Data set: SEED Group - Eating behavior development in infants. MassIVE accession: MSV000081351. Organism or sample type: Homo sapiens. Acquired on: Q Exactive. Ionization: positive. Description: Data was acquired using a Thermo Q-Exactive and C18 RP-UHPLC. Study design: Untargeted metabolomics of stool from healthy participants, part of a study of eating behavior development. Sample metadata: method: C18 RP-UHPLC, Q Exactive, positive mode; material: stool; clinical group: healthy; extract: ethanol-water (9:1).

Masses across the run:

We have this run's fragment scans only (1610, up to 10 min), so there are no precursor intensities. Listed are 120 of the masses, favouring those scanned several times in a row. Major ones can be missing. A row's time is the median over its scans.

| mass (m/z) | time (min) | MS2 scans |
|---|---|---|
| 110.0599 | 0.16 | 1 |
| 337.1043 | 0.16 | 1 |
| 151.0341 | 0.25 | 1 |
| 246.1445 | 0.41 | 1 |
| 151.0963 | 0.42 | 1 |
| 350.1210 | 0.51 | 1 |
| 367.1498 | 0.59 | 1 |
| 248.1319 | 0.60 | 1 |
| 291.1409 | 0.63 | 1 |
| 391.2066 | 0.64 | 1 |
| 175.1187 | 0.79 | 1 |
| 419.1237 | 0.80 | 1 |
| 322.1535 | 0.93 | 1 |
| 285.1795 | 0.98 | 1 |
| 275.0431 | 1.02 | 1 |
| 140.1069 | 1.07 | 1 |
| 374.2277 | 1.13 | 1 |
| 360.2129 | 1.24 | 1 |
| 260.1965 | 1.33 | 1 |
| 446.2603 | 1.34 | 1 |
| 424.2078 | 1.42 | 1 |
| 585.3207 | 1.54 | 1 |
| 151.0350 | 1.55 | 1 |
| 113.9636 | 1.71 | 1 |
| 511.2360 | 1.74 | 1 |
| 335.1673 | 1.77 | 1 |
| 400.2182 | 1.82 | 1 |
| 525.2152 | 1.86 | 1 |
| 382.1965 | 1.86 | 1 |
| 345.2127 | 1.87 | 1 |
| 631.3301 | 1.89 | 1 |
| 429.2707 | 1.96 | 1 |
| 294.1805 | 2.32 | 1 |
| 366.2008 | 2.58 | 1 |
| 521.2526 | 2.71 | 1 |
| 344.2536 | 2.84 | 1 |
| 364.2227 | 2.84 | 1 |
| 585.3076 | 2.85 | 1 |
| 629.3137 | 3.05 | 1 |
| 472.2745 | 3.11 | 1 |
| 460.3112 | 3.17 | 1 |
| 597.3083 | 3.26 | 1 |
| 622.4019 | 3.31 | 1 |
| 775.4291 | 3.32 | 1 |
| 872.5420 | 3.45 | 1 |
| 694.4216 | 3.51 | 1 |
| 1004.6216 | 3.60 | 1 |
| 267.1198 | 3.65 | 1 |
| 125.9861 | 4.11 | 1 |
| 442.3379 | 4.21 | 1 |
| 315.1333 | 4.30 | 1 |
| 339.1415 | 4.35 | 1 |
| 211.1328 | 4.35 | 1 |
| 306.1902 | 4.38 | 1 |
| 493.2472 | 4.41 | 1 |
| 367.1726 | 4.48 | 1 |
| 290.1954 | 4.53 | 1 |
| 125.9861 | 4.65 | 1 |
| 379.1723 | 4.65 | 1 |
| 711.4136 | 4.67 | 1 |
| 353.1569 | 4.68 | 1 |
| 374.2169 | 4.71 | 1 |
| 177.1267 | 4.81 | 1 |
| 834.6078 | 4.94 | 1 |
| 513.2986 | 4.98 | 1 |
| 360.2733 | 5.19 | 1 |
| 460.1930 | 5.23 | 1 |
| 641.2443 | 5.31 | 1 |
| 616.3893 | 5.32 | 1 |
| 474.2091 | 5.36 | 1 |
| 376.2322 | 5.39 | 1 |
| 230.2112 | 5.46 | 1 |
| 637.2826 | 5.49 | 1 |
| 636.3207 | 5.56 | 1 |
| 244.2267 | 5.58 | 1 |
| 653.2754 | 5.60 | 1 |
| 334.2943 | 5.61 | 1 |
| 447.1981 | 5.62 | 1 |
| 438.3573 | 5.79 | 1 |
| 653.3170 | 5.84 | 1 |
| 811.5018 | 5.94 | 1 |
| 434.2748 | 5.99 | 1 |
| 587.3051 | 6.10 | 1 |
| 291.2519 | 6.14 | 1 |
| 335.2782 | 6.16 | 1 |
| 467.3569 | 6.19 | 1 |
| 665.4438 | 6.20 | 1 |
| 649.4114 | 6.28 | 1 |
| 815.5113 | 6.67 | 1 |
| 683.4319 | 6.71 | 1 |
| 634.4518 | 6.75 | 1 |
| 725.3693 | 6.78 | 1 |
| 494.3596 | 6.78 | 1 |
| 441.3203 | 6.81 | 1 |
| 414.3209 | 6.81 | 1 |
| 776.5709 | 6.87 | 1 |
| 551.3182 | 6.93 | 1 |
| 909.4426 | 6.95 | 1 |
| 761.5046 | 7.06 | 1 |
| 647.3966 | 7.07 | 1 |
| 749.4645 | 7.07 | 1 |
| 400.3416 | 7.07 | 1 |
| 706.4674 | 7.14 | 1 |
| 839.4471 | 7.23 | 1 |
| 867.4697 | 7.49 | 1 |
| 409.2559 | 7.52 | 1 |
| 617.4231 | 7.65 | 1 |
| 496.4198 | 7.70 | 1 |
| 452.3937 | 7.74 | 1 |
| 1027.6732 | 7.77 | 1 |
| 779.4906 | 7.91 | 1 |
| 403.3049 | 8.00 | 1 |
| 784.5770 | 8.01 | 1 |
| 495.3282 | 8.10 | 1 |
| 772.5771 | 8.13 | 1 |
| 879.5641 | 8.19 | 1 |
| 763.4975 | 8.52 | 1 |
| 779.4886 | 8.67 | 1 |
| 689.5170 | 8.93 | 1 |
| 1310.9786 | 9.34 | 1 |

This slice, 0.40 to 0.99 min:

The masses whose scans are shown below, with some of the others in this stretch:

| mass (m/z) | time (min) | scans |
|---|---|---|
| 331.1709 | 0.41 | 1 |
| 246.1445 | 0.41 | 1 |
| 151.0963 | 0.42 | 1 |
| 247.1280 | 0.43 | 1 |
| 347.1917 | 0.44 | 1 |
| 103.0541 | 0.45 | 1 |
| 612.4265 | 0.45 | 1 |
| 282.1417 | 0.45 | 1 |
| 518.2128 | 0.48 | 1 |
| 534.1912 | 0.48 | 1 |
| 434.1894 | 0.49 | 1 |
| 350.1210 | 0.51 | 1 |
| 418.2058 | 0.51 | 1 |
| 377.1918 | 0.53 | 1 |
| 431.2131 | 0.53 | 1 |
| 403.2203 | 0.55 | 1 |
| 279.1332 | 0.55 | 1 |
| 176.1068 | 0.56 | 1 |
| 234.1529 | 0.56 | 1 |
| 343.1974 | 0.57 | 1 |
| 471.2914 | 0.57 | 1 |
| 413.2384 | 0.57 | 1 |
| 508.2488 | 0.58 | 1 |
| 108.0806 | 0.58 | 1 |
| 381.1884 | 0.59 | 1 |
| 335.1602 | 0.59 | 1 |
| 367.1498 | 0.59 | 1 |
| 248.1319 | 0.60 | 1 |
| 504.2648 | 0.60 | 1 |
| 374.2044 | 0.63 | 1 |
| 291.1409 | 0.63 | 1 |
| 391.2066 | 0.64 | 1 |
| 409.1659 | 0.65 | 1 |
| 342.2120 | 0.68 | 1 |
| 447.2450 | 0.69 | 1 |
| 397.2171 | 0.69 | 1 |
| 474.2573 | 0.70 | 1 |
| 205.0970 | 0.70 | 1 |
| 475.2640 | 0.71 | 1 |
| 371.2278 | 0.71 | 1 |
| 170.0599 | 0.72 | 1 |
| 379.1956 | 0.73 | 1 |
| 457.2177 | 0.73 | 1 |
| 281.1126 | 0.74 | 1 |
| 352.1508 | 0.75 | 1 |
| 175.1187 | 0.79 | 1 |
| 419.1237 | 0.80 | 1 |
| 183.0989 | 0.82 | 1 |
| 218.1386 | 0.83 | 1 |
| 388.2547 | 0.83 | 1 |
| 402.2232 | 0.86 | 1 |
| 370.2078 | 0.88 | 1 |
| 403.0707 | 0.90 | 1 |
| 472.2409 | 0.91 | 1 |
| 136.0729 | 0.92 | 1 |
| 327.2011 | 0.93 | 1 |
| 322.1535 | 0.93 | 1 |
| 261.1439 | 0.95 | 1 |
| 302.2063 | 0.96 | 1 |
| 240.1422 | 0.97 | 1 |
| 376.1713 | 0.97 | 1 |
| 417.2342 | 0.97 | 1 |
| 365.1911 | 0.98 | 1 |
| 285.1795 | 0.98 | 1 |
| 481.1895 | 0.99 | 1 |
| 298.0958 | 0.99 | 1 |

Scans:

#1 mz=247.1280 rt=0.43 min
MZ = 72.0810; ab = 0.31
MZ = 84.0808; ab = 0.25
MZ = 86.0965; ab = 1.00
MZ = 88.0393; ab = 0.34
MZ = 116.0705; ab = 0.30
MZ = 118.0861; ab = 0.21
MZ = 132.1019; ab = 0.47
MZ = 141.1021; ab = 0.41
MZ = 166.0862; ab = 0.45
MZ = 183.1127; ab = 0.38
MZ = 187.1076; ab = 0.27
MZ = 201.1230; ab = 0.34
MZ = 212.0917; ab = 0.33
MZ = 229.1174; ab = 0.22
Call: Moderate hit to aspartylleucine, CC(C)CC(NC(=O)C(N)CC(=O)O)C(=O)O; C10H18N2O5 as [M+H]+. The formula is firmer than the structure. Class: Organic acids and derivatives / Carboxylic acids and derivatives.
Annotated peaks: 72.0810: C4H10N+ | 84.0808: C5H10N+ | 86.0965: C5H12N+ | 88.0393: C3H6NO2+ | 116.0705: C5H10NO2+ | 132.1019: C6H14NO2+ | 141.1021: C7H13N2O+ | 166.0862: C9H12NO2+ | 183.1127: C9H15N2O2+ (loss of CH2O2 + H2O) | 187.1076: C8H15N2O3+ (loss of C2H4O2) | 201.1230: C9H17N2O3+ (loss of CH2O2) | 212.0917: C10H14NO4+ (loss of H2O + NH3) | 229.1174: C10H17N2O4+ (loss of H2O)

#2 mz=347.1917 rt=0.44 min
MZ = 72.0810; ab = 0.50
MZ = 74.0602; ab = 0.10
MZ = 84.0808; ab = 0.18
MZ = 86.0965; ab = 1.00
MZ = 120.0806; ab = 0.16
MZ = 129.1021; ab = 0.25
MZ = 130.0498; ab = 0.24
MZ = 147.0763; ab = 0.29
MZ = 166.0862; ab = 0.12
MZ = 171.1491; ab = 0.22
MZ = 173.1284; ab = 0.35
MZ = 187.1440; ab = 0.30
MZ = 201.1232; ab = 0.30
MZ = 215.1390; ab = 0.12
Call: Likely formula C14H26N4O6 ([M+H]+, ion C14H27N4O6+). Confidence 0.94.
Annotated peaks: 72.0810: C4H10N+ | 74.0602: C3H8NO+ | 84.0808: C5H10N+ | 86.0965: C5H12N+ | 120.0806: C8H10N+ | 129.1021: C6H13N2O+ | 130.0498: C5H8NO3+ | 147.0763: C5H11N2O3+ | 166.0862: C9H12NO2+ | 171.1491: C9H19N2O+ | 173.1284: C8H17N2O2+ | 187.1440: C9H19N2O2+ | 201.1232: C9H17N2O3+ | 215.1390: C10H19N2O3+

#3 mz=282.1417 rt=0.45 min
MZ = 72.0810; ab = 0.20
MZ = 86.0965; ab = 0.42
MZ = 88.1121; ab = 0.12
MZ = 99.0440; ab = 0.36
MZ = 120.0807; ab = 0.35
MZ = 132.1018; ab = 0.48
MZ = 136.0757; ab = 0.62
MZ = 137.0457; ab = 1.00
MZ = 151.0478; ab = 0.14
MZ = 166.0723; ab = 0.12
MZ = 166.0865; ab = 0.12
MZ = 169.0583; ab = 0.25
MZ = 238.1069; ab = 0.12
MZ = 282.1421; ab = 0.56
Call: Likely formula C11H21N3O4 ([M+Na]+, ion C11H21N3NaO4+). Confidence 0.89. Class: Carboxylic acids and derivatives. Another ion of the same compound would help confirm this.
Annotated peaks: 72.0810: C4H10N+ | 86.0965: C5H12N+ | 88.1121: C5H14N+ | 99.0440: C5H7O2+ | 120.0807: C8H10N+ | 132.1018: C6H14NO2+ | 136.0757: C8H10NO+ | 151.0478: C5H8N2NaO2+ | 166.0865: C9H12NO2+ | 169.0583: C5H10N2NaO3+ | 282.1421: C11H21N3NaO4+ precursor

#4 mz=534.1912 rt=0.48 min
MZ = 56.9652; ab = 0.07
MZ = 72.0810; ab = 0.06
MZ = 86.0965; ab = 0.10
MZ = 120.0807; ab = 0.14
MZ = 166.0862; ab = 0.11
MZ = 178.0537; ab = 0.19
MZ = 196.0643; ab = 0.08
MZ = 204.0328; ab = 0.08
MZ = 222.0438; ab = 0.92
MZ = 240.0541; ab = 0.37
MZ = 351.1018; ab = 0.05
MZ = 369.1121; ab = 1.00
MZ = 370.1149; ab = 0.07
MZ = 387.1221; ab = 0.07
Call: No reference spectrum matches. No confident formula. Small ions: 120.0807 C8H10N+, 86.0965 C5H12N+, 72.0810 C4H10N+.

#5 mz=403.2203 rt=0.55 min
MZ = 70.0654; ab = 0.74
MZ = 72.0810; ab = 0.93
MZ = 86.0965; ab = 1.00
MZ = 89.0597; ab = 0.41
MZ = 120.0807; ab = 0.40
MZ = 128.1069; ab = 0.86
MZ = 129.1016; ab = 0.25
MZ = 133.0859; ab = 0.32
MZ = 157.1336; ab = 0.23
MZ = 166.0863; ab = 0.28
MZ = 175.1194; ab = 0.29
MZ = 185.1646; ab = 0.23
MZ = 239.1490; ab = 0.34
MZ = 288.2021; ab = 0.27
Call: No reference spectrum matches. No confident formula. Small ions: 157.1336 C8H17N2O+, 128.1069 C7H14NO+, 120.0807 C8H10N+, 89.0597 C4H9O2+, 86.0965 C5H12N+, 72.0810 C4H10N+, 70.0654 C4H8N+.

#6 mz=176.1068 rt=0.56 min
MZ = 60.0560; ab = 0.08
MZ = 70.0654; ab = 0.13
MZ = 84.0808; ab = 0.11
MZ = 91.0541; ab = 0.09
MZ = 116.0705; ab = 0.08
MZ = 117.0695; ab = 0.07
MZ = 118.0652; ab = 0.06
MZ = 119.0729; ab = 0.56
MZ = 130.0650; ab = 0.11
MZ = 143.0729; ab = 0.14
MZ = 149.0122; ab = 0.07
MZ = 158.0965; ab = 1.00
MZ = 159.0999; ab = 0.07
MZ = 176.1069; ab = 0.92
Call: The ion is C11H14NO+. Confidence 1.00.
Annotated peaks: 70.0654: C4H8N+ | 84.0808: C5H10N+ (loss of C6H4O) | 91.0541: C7H7+ (loss of C4H7NO) | 117.0695: C9H9+ (loss of C2H5NO) | 118.0652: C8H8N+ (loss of C3H6O) | 119.0729: C8H9N+• | 130.0650: C9H8N+ (loss of C2H6O) | 143.0729: C10H9N+• | 158.0965: C11H12N+ (loss of H2O) | 176.1069: C11H14NO+ precursor

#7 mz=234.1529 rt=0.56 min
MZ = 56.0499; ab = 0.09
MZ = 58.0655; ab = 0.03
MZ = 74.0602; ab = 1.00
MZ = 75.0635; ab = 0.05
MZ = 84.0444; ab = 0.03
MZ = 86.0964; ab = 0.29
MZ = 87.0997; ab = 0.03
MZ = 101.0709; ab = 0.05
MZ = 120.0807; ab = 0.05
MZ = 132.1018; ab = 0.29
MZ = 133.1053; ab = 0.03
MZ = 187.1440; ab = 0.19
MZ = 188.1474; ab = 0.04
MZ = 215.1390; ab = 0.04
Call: Tentatively Ile-Thr, CCC(C)C(N)C(=O)NC(C(=O)O)C(C)O or a related isomer (C10H20N2O4, [M+H]+). Confidence 0.50. Class: Carboxylic acids and derivatives. What was isolated is the M+1 isotope of that ion.

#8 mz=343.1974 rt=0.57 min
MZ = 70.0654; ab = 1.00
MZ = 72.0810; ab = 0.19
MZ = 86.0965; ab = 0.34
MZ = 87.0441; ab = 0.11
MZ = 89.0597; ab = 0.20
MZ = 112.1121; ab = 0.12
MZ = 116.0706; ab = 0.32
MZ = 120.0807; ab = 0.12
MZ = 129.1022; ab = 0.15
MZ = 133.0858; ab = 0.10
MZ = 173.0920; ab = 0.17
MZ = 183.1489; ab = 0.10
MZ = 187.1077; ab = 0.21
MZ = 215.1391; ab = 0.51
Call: Likely formula C15H26N4O5 ([M+H]+, ion C15H27N4O5+). Confidence 0.94.
Annotated peaks: 70.0654: C4H8N+ | 72.0810: C4H10N+ | 86.0965: C5H12N+ | 87.0441: C4H7O2+ | 89.0597: C4H9O2+ | 112.1121: C7H14N+ | 116.0706: C5H10NO2+ | 120.0807: C8H10N+ | 129.1022: C6H13N2O+ | 173.0920: C7H13N2O3+ | 183.1489: C10H19N2O+ | 187.1077: C8H15N2O3+ | 215.1391: C10H19N2O3+
Candidates for C15H26N4O5 [M+H]+, with the chance of each: Leu-Asn-Pro, CC(C)CC(N)C(=O)NC(CC(N)=O)C(=O)N1CCCC1C(=O)O (0.05) | Gln-Val-Pro, CC(C)C(NC(=O)C(N)CCC(N)=O)C(=O)N1CCCC1C(=O)O (0.04) | Asn-Ile-Pro, CCC(C)C(NC(=O)C(N)CC(N)=O)C(=O)N1CCCC1C(=O)O (0.04) | something else (0.87)

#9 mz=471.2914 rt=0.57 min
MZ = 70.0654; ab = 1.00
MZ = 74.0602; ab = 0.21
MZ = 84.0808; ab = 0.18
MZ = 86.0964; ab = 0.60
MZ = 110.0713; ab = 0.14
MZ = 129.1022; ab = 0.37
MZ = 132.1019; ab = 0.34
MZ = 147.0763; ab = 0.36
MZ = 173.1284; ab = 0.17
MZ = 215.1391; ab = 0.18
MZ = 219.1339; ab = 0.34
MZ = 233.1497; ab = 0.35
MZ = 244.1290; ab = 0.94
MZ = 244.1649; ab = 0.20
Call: Tentative composition C21H39N6O6+. Confidence 0.59.
Annotated peaks: 70.0654: C4H8N+ | 74.0602: C3H8NO+ | 84.0808: C5H10N+ | 86.0964: C5H12N+ | 110.0713: C5H8N3+ | 129.1022: C6H13N2O+ | 132.1019: C6H14NO2+ | 147.0763: C5H11N2O3+ | 173.1284: C8H17N2O2+ | 215.1391: C10H19N2O3+ | 219.1339: C9H19N2O4+ | 233.1497: C10H21N2O4+ | 244.1290: C10H18N3O4+ | 244.1649: C11H22N3O3+

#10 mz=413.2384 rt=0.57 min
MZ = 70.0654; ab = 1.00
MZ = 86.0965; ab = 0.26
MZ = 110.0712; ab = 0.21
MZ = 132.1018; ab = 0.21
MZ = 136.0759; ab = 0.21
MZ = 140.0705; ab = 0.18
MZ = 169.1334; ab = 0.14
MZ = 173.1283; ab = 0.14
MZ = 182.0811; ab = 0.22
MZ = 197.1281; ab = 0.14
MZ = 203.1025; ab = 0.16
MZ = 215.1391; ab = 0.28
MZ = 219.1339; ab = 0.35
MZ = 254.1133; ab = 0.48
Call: Tentative composition C19H33N4O6+. Confidence 0.80.
Annotated peaks: 70.0654: C4H8N+ | 86.0965: C5H12N+ | 110.0712: C5H8N3+ | 132.1018: C6H14NO2+ | 136.0759: C8H10NO+ | 140.0705: C7H10NO2+ | 169.1334: C9H17N2O+ | 173.1283: C8H17N2O2+ | 182.0811: C9H12NO3+ | 197.1281: C10H17N2O2+ | 203.1025: C8H15N2O4+ | 215.1391: C10H19N2O3+ | 219.1339: C9H19N2O4+ | 254.1133: C11H16N3O4+

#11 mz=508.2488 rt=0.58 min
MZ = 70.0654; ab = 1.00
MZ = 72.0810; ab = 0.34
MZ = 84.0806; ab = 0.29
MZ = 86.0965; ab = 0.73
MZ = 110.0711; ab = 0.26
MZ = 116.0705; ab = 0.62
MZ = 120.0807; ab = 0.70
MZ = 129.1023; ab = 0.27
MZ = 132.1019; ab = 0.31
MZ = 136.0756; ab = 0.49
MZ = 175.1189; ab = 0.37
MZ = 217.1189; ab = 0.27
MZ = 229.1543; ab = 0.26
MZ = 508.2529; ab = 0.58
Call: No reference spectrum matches. No confident formula. Small ions: 136.0756 C8H10NO+, 132.1019 C6H14NO2+, 129.1023 C6H13N2O+, 120.0807 C8H10N+, 116.0705 C5H10NO2+, 110.0711 C5H8N3+, 86.0965 C5H12N+, 84.0806 C5H10N+, 72.0810 C4H10N+, 70.0654 C4H8N+.

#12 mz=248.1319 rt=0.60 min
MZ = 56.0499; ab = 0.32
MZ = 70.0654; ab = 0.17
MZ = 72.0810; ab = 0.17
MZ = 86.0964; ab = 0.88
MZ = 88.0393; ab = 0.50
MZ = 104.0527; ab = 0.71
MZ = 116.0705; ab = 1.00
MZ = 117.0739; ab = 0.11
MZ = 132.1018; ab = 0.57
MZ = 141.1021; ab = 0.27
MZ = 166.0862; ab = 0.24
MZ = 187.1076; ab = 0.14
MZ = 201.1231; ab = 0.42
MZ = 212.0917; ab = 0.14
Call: Likely formula C10H18N2O5 ([M+H]+, ion C10H19N2O5+). Confidence 0.91. Class: Carboxylic acids and derivatives. What was isolated is the M+1 isotope of that ion.

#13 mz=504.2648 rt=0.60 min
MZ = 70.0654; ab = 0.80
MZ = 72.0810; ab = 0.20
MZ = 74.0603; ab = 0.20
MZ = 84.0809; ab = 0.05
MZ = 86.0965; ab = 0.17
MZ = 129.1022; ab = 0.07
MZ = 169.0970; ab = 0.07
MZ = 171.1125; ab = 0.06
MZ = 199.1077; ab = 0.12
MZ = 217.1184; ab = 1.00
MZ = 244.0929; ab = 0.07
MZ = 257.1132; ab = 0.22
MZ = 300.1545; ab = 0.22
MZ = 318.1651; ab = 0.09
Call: Likely formula C21H37N5O9 ([M+H]+, ion C21H38N5O9+). Confidence 0.97. Class: Polypeptides.
Annotated peaks: 70.0654: C4H8N+ | 72.0810: C4H10N+ | 74.0603: C3H8NO+ | 84.0809: C5H10N+ | 86.0965: C5H12N+ | 129.1022: C6H13N2O+ | 169.0970: C8H13N2O2+ | 171.1125: C8H15N2O2+ | 199.1077: C9H15N2O3+ | 217.1184: C9H17N2O4+ | 244.0929: C9H14N3O5+ | 257.1132: C11H17N2O5+ | 300.1545: C13H22N3O5+ | 318.1651: C13H24N3O6+
Candidates for C21H37N5O9 [M+H]+, with the chance of each: CC(C)C(N)C(=O)NC(CO)C(=O)NC(C(=O)N1CCCC1C(=O)NC(C(=O)O)C(C)O)C(C)O (in silico) (0.11) | something else (0.89)

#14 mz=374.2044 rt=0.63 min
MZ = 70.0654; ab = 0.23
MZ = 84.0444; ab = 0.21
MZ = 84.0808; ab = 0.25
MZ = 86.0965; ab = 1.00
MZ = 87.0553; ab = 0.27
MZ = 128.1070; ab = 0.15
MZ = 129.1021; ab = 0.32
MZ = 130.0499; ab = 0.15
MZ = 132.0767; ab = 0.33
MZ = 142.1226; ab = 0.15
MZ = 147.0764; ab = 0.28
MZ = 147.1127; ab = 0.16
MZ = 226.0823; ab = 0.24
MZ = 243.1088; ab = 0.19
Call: Likely formula C15H27N5O6 ([M+H]+, ion C15H28N5O6+). Confidence 0.94.
Annotated peaks: 70.0654: C4H8N+ | 84.0444: C4H6NO+ | 84.0808: C5H10N+ | 86.0965: C5H12N+ | 87.0553: C3H7N2O+ | 128.1070: C7H14NO+ | 129.1021: C6H13N2O+ | 130.0499: C5H8NO3+ | 132.0767: C4H10N3O2+ | 142.1226: C8H16NO+ | 147.0764: C5H11N2O3+ | 147.1127: C6H15N2O2+ | 226.0823: C9H12N3O4+ | 243.1088: C9H15N4O4+

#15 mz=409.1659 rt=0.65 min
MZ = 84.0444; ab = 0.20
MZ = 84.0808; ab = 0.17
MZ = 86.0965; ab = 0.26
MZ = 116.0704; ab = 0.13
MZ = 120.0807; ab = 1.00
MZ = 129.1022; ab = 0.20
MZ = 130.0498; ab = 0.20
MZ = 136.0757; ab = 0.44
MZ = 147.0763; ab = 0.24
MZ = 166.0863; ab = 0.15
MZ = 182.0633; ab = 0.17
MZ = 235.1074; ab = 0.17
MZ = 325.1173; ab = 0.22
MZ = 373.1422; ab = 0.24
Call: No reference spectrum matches. No confident formula. Small ions: 147.0763 C5H11N2O3+, 136.0757 C8H10NO+, 130.0498 C5H8NO3+, 129.1022 C6H13N2O+, 120.0807 C8H10N+, 116.0704 C5H10NO2+, 86.0965 C5H12N+, 84.0808 C5H10N+, 84.0444 C4H6NO+.

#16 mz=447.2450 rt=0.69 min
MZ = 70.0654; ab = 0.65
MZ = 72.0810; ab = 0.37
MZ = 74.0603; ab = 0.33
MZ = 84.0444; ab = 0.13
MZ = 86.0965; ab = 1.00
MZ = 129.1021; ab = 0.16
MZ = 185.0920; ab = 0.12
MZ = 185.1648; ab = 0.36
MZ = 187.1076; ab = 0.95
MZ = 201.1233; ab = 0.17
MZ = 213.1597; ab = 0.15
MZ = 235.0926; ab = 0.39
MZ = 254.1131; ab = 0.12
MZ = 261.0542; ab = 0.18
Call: Likely formula C19H34N4O8 ([M+H]+, ion C19H35N4O8+). Confidence 0.95.
Annotated peaks: 70.0654: C4H8N+ | 72.0810: C4H10N+ | 74.0603: C3H8NO+ | 84.0444: C4H6NO+ | 86.0965: C5H12N+ | 129.1021: C6H13N2O+ | 185.0920: C8H13N2O3+ | 185.1648: C10H21N2O+ | 187.1076: C8H15N2O3+ | 201.1233: C9H17N2O3+ | 213.1597: C11H21N2O2+ | 235.0926: C8H15N2O6+ | 254.1131: C11H16N3O4+

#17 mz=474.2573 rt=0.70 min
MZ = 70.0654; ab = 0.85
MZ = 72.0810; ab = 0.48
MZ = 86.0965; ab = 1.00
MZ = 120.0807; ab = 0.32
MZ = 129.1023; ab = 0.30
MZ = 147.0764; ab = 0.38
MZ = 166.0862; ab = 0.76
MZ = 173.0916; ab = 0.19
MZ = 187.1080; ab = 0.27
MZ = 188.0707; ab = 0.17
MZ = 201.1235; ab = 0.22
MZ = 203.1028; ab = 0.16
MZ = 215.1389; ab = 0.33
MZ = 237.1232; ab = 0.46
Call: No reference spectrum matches. No confident formula. Small ions: 173.0916 C7H13N2O3+, 147.0764 C5H11N2O3+, 129.1023 C6H13N2O+, 120.0807 C8H10N+, 86.0965 C5H12N+, 72.0810 C4H10N+, 70.0654 C4H8N+.

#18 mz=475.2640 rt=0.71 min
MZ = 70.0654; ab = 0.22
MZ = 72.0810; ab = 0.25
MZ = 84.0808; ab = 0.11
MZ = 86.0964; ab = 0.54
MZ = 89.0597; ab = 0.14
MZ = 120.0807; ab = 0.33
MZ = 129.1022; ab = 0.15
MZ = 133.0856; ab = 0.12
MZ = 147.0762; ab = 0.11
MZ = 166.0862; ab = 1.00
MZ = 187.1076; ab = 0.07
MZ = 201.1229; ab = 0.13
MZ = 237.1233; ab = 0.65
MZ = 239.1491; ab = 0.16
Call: Tentative composition C22H39N2O9+. Confidence 0.54.
Annotated peaks: 70.0654: C4H8N+ | 72.0810: C4H10N+ | 84.0808: C5H10N+ | 86.0964: C5H12N+ | 89.0597: C4H9O2+ | 120.0807: C8H10N+ | 129.1022: C6H13N2O+ | 147.0762: C5H11N2O3+ | 166.0862: C9H12NO2+ | 187.1076: C8H15N2O3+ | 201.1229: C9H17N2O3+ | 237.1233: C12H17N2O3+ | 239.1491: C10H23O6+

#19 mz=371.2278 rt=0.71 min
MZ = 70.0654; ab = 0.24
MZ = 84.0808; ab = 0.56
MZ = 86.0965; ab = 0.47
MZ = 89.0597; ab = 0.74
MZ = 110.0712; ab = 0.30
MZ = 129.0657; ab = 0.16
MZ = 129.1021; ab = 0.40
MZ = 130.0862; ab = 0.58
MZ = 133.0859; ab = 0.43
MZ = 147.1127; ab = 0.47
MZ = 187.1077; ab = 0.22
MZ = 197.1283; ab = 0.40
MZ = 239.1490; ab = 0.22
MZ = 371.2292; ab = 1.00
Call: The ion is C17H31N4O5+. Confidence 1.00. Class: Polypeptides.
Annotated peaks: 70.0654: C4H8N+ | 84.0808: C5H10N+ | 86.0965: C5H12N+ | 110.0712: C5H8N3+ | 129.0657: C5H9N2O2+ | 129.1021: C6H13N2O+ | 130.0862: C6H12NO2+ | 147.1127: C6H15N2O2+ | 187.1077: C8H15N2O3+ | 197.1283: C10H17N2O2+ | 371.2292: C17H31N4O5+ precursor
Candidates, with the chance of each: Pyroglutamylisoleucyllysine, CCC(C)C(NC(=O)C1CCC(=O)N1)C(=O)NC(CCCCN)C(=O)O as [M+H]+ (0.20) | PyroGlu-Leu-Lys, CC(C)CC(NC(=O)C1CCC(=O)N1)C(=O)NC(CCCCN)C(=O)O as [M+H]+ (0.07) | glutamylisoleucyllysine, CCC(C)C(NC(=O)C(N)CCC(=O)O)C(=O)NC(CCCCN)C(=O)O as [M+H-H2O]+ (0.04) | glutamylleucyllysine, CC(C)CC(NC(=O)C(N)CCC(=O)O)C(=O)NC(CCCCN)C(=O)O as [M+H-H2O]+ (0.04) | something else (0.65)

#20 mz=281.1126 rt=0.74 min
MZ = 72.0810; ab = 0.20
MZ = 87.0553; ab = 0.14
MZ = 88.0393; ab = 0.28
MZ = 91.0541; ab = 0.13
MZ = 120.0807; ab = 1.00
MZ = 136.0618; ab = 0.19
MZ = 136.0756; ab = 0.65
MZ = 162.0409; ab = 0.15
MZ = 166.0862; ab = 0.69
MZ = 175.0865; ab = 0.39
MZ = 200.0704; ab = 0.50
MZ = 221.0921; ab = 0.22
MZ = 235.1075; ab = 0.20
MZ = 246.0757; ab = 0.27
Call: C13H16N2O5, [M+H]+: Asp-Phe or an isomer (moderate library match). NC(CC(=O)O)C(O)=NC(Cc1ccccc1)C(=O)O. (Organic acids and derivatives / Carboxylic acids and derivatives).
Annotated peaks: 88.0393: C3H6NO2+ | 91.0541: C7H7+ | 120.0807: C8H10N+ | 166.0862: C9H12NO2+ | 175.0865: C10H11N2O+ | 200.0704: C12H10NO2+ | 221.0921: C11H13N2O3+ (loss of C2H4O2) | 235.1075: C12H15N2O3+ (loss of CH2O2) | 246.0757: C13H12NO4+ (loss of H2O + NH3)

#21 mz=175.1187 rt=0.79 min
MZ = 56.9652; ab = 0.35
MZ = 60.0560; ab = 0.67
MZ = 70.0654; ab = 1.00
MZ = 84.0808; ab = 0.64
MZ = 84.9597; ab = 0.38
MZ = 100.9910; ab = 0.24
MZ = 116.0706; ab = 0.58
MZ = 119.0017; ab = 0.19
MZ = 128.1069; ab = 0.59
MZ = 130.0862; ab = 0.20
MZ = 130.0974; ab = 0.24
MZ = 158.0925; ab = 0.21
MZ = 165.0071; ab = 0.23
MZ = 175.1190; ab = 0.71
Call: The ion is C6H15N4O2+. Confidence 1.00. Class: Carboxylic acids and derivatives.
Annotated peaks: 70.0654: C4H8N+ | 84.0808: C5H10N+ (loss of CH5N3O2) | 116.0706: C5H10NO2+ (loss of CH5N3) | 130.0974: C5H12N3O+ (loss of CH3NO) | 158.0925: C6H12N3O2+ (loss of NH3) | 175.1190: C6H15N4O2+ precursor

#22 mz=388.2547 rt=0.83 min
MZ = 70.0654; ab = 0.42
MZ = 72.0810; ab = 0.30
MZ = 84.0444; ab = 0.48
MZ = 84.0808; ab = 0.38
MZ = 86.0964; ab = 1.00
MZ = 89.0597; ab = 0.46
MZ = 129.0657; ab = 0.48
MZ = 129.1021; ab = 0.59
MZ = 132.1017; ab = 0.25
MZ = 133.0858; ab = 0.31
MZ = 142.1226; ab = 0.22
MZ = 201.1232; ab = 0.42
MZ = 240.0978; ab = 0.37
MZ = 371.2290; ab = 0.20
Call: Likely formula C17H30N4O5 ([M+NH4]+, ion C17H34N5O5+). Confidence 0.84.
Annotated peaks: 70.0654: C4H8N+ | 72.0810: C4H10N+ | 84.0444: C4H6NO+ | 84.0808: C5H10N+ | 86.0964: C5H12N+ | 129.0657: C5H9N2O2+ | 129.1021: C6H13N2O+ | 132.1017: C6H14NO2+ | 142.1226: C8H16NO+ | 201.1232: C9H17N2O3+ | 371.2290: C17H31N4O5+ (loss of NH3)

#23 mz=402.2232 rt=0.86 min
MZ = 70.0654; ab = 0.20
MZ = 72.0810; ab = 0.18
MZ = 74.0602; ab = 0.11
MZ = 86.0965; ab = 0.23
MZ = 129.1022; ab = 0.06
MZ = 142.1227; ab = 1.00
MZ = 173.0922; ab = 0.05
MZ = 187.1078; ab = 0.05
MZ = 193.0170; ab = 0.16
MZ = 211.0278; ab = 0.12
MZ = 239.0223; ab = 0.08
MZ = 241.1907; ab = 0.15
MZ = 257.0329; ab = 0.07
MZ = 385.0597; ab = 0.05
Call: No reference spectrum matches. Candidate ion formulas, none certain: C18H32N3O7+, score 0.20. Small ions: 142.1227 C8H16NO+, 129.1022 C6H13N2O+, 86.0965 C5H12N+, 74.0602 C3H8NO+, 72.0810 C4H10N+, 70.0654 C4H8N+.

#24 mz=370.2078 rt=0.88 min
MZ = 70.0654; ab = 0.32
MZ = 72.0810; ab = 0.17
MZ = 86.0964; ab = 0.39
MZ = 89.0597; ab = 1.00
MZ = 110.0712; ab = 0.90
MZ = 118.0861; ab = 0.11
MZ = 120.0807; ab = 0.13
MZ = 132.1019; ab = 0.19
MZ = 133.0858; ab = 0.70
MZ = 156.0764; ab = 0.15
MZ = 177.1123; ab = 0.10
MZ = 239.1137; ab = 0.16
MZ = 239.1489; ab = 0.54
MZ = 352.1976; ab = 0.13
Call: Likely formula C16H27N5O5 ([M+H]+, ion C16H28N5O5+). Confidence 0.93.
Annotated peaks: 70.0654: C4H8N+ | 72.0810: C4H10N+ | 86.0964: C5H12N+ | 89.0597: C4H9O2+ | 110.0712: C5H8N3+ | 118.0861: C5H12NO2+ | 120.0807: C8H10N+ | 132.1019: C6H14NO2+ | 156.0764: C6H10N3O2+ | 177.1123: C8H17O4+ | 239.1137: C10H15N4O3+ | 352.1976: C16H26N5O4+ (loss of H2O)

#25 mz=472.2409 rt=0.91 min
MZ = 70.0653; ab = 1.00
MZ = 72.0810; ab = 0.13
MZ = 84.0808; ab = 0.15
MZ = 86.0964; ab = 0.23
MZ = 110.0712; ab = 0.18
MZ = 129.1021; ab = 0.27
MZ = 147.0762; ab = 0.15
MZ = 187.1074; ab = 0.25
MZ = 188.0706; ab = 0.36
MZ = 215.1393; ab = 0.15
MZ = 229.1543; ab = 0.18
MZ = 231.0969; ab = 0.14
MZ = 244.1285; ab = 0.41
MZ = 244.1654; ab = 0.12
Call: Likely formula C20H33N5O8 ([M+H]+, ion C20H34N5O8+). Confidence 0.93.
Annotated peaks: 70.0653: C4H8N+ | 72.0810: C4H10N+ | 84.0808: C5H10N+ | 86.0964: C5H12N+ | 110.0712: C5H8N3+ | 129.1021: C6H13N2O+ | 147.0762: C5H11N2O3+ | 187.1074: C8H15N2O3+ | 188.0706: C11H10NO2+ | 215.1393: C10H19N2O3+ | 229.1543: C11H21N2O3+ | 231.0969: C9H15N2O5+ | 244.1285: C10H18N3O4+ | 244.1654: C11H22N3O3+

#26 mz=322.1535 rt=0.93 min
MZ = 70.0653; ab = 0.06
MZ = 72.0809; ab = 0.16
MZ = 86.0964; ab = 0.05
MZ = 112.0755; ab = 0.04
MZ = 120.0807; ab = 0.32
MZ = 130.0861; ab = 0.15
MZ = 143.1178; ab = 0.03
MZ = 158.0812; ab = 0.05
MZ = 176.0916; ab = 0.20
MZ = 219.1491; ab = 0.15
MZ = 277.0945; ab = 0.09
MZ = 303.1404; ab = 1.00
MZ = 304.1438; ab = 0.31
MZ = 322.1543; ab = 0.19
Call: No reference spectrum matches. No confident formula. Small ions: 130.0861 C6H12NO2+, 120.0807 C8H10N+, 72.0809 C4H10N+, 70.0653 C4H8N+.

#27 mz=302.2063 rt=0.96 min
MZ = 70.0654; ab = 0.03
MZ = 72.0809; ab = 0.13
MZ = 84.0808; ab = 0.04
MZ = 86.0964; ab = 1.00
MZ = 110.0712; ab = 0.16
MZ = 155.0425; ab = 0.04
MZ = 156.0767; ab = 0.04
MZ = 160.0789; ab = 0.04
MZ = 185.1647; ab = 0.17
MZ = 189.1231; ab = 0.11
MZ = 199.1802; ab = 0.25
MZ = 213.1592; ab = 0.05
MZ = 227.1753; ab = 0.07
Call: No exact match. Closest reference: H-Leu-Ile-OH, CCC(C)C(NC(=O)C(N)CC(C)C)C(=O)O ([M+H]+ 245.1860), shifted by +57.0215 (+C2H3NO). Ion C14H28N3O4+, neutral C14H27N3O4. Treat the relationship as a lead only.
Annotated peaks: 70.0654: C4H8N+ | 72.0809: C4H10N+ | 84.0808: C5H10N+ | 86.0964: C5H12N+ | 185.1647: C10H21N2O+ | 189.1231: C8H17N2O3+ | 199.1802: C11H23N2O+

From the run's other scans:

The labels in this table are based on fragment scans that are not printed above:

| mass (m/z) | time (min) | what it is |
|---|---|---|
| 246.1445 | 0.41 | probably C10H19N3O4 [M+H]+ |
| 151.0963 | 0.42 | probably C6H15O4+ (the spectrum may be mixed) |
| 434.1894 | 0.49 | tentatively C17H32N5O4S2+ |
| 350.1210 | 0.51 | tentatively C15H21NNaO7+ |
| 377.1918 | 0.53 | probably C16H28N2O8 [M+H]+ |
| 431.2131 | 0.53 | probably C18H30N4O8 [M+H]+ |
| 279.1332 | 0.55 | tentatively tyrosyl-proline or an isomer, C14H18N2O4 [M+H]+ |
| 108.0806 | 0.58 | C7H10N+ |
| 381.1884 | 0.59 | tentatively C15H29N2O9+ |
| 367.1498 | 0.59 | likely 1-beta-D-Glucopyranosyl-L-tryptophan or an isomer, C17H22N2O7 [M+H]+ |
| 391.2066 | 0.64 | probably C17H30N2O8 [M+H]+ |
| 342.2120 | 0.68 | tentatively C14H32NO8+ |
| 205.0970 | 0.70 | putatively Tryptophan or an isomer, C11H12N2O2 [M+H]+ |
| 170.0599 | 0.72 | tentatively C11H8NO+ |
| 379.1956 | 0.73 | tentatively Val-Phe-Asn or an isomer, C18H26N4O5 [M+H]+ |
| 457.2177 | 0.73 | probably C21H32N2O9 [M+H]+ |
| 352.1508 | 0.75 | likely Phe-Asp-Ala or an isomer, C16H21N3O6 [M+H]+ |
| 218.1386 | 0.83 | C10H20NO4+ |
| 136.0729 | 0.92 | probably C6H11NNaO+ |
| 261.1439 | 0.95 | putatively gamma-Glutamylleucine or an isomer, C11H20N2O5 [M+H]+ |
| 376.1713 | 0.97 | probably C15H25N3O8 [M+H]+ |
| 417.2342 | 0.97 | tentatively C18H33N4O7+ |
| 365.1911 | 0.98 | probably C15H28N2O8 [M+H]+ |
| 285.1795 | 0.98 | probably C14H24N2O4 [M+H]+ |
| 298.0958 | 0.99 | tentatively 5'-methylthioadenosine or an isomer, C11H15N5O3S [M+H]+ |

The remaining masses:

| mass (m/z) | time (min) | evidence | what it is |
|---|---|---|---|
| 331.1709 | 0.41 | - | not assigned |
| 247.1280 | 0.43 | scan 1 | tentatively aspartylleucine or an isomer, C10H18N2O5 [M+H]+ |
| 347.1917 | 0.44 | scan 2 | probably C14H26N4O6 [M+H]+ |
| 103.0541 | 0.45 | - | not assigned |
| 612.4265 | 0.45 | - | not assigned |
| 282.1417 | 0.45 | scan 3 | probably C11H21N3O4 [M+Na]+ |
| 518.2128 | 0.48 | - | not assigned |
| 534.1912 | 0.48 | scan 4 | not assigned |
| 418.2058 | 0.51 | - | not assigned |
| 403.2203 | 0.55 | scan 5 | not assigned |
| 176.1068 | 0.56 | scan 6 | C11H14NO+ |
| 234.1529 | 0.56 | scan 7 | perhaps an isotope peak of C10H21N2O4+ |
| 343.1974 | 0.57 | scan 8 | probably C15H26N4O5 [M+H]+ |
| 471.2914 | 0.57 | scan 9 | tentatively C21H39N6O6+ |
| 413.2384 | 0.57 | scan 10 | tentatively C19H33N4O6+ |
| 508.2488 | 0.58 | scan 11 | not assigned |
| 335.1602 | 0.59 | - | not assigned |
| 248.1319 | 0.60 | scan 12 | perhaps an isotope peak of C10H19N2O5+ |
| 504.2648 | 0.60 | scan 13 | probably C21H37N5O9 [M+H]+ |
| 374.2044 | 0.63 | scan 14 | probably C15H27N5O6 [M+H]+ |
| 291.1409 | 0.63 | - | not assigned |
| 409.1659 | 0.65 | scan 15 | not assigned |
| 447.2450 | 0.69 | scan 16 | probably C19H34N4O8 [M+H]+ |
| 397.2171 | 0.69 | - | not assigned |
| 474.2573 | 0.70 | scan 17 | not assigned |
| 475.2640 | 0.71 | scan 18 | tentatively C22H39N2O9+ |
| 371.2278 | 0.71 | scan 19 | C17H31N4O5+ |
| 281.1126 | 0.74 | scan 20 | tentatively Asp-Phe or an isomer, C13H16N2O5 [M+H]+ |
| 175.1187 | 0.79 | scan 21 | C6H15N4O2+ |
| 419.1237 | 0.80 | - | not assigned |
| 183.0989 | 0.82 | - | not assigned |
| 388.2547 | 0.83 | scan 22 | probably C17H30N4O5 [M+NH4]+ |
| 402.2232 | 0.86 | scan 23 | not assigned |
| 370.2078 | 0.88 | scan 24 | probably C16H27N5O5 [M+H]+ |
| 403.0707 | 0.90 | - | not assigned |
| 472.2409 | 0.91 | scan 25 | probably C20H33N5O8 [M+H]+ |
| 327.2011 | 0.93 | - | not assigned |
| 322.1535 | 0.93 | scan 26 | not assigned |
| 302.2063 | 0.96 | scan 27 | probably C14H27N3O4 [M+H]+ |
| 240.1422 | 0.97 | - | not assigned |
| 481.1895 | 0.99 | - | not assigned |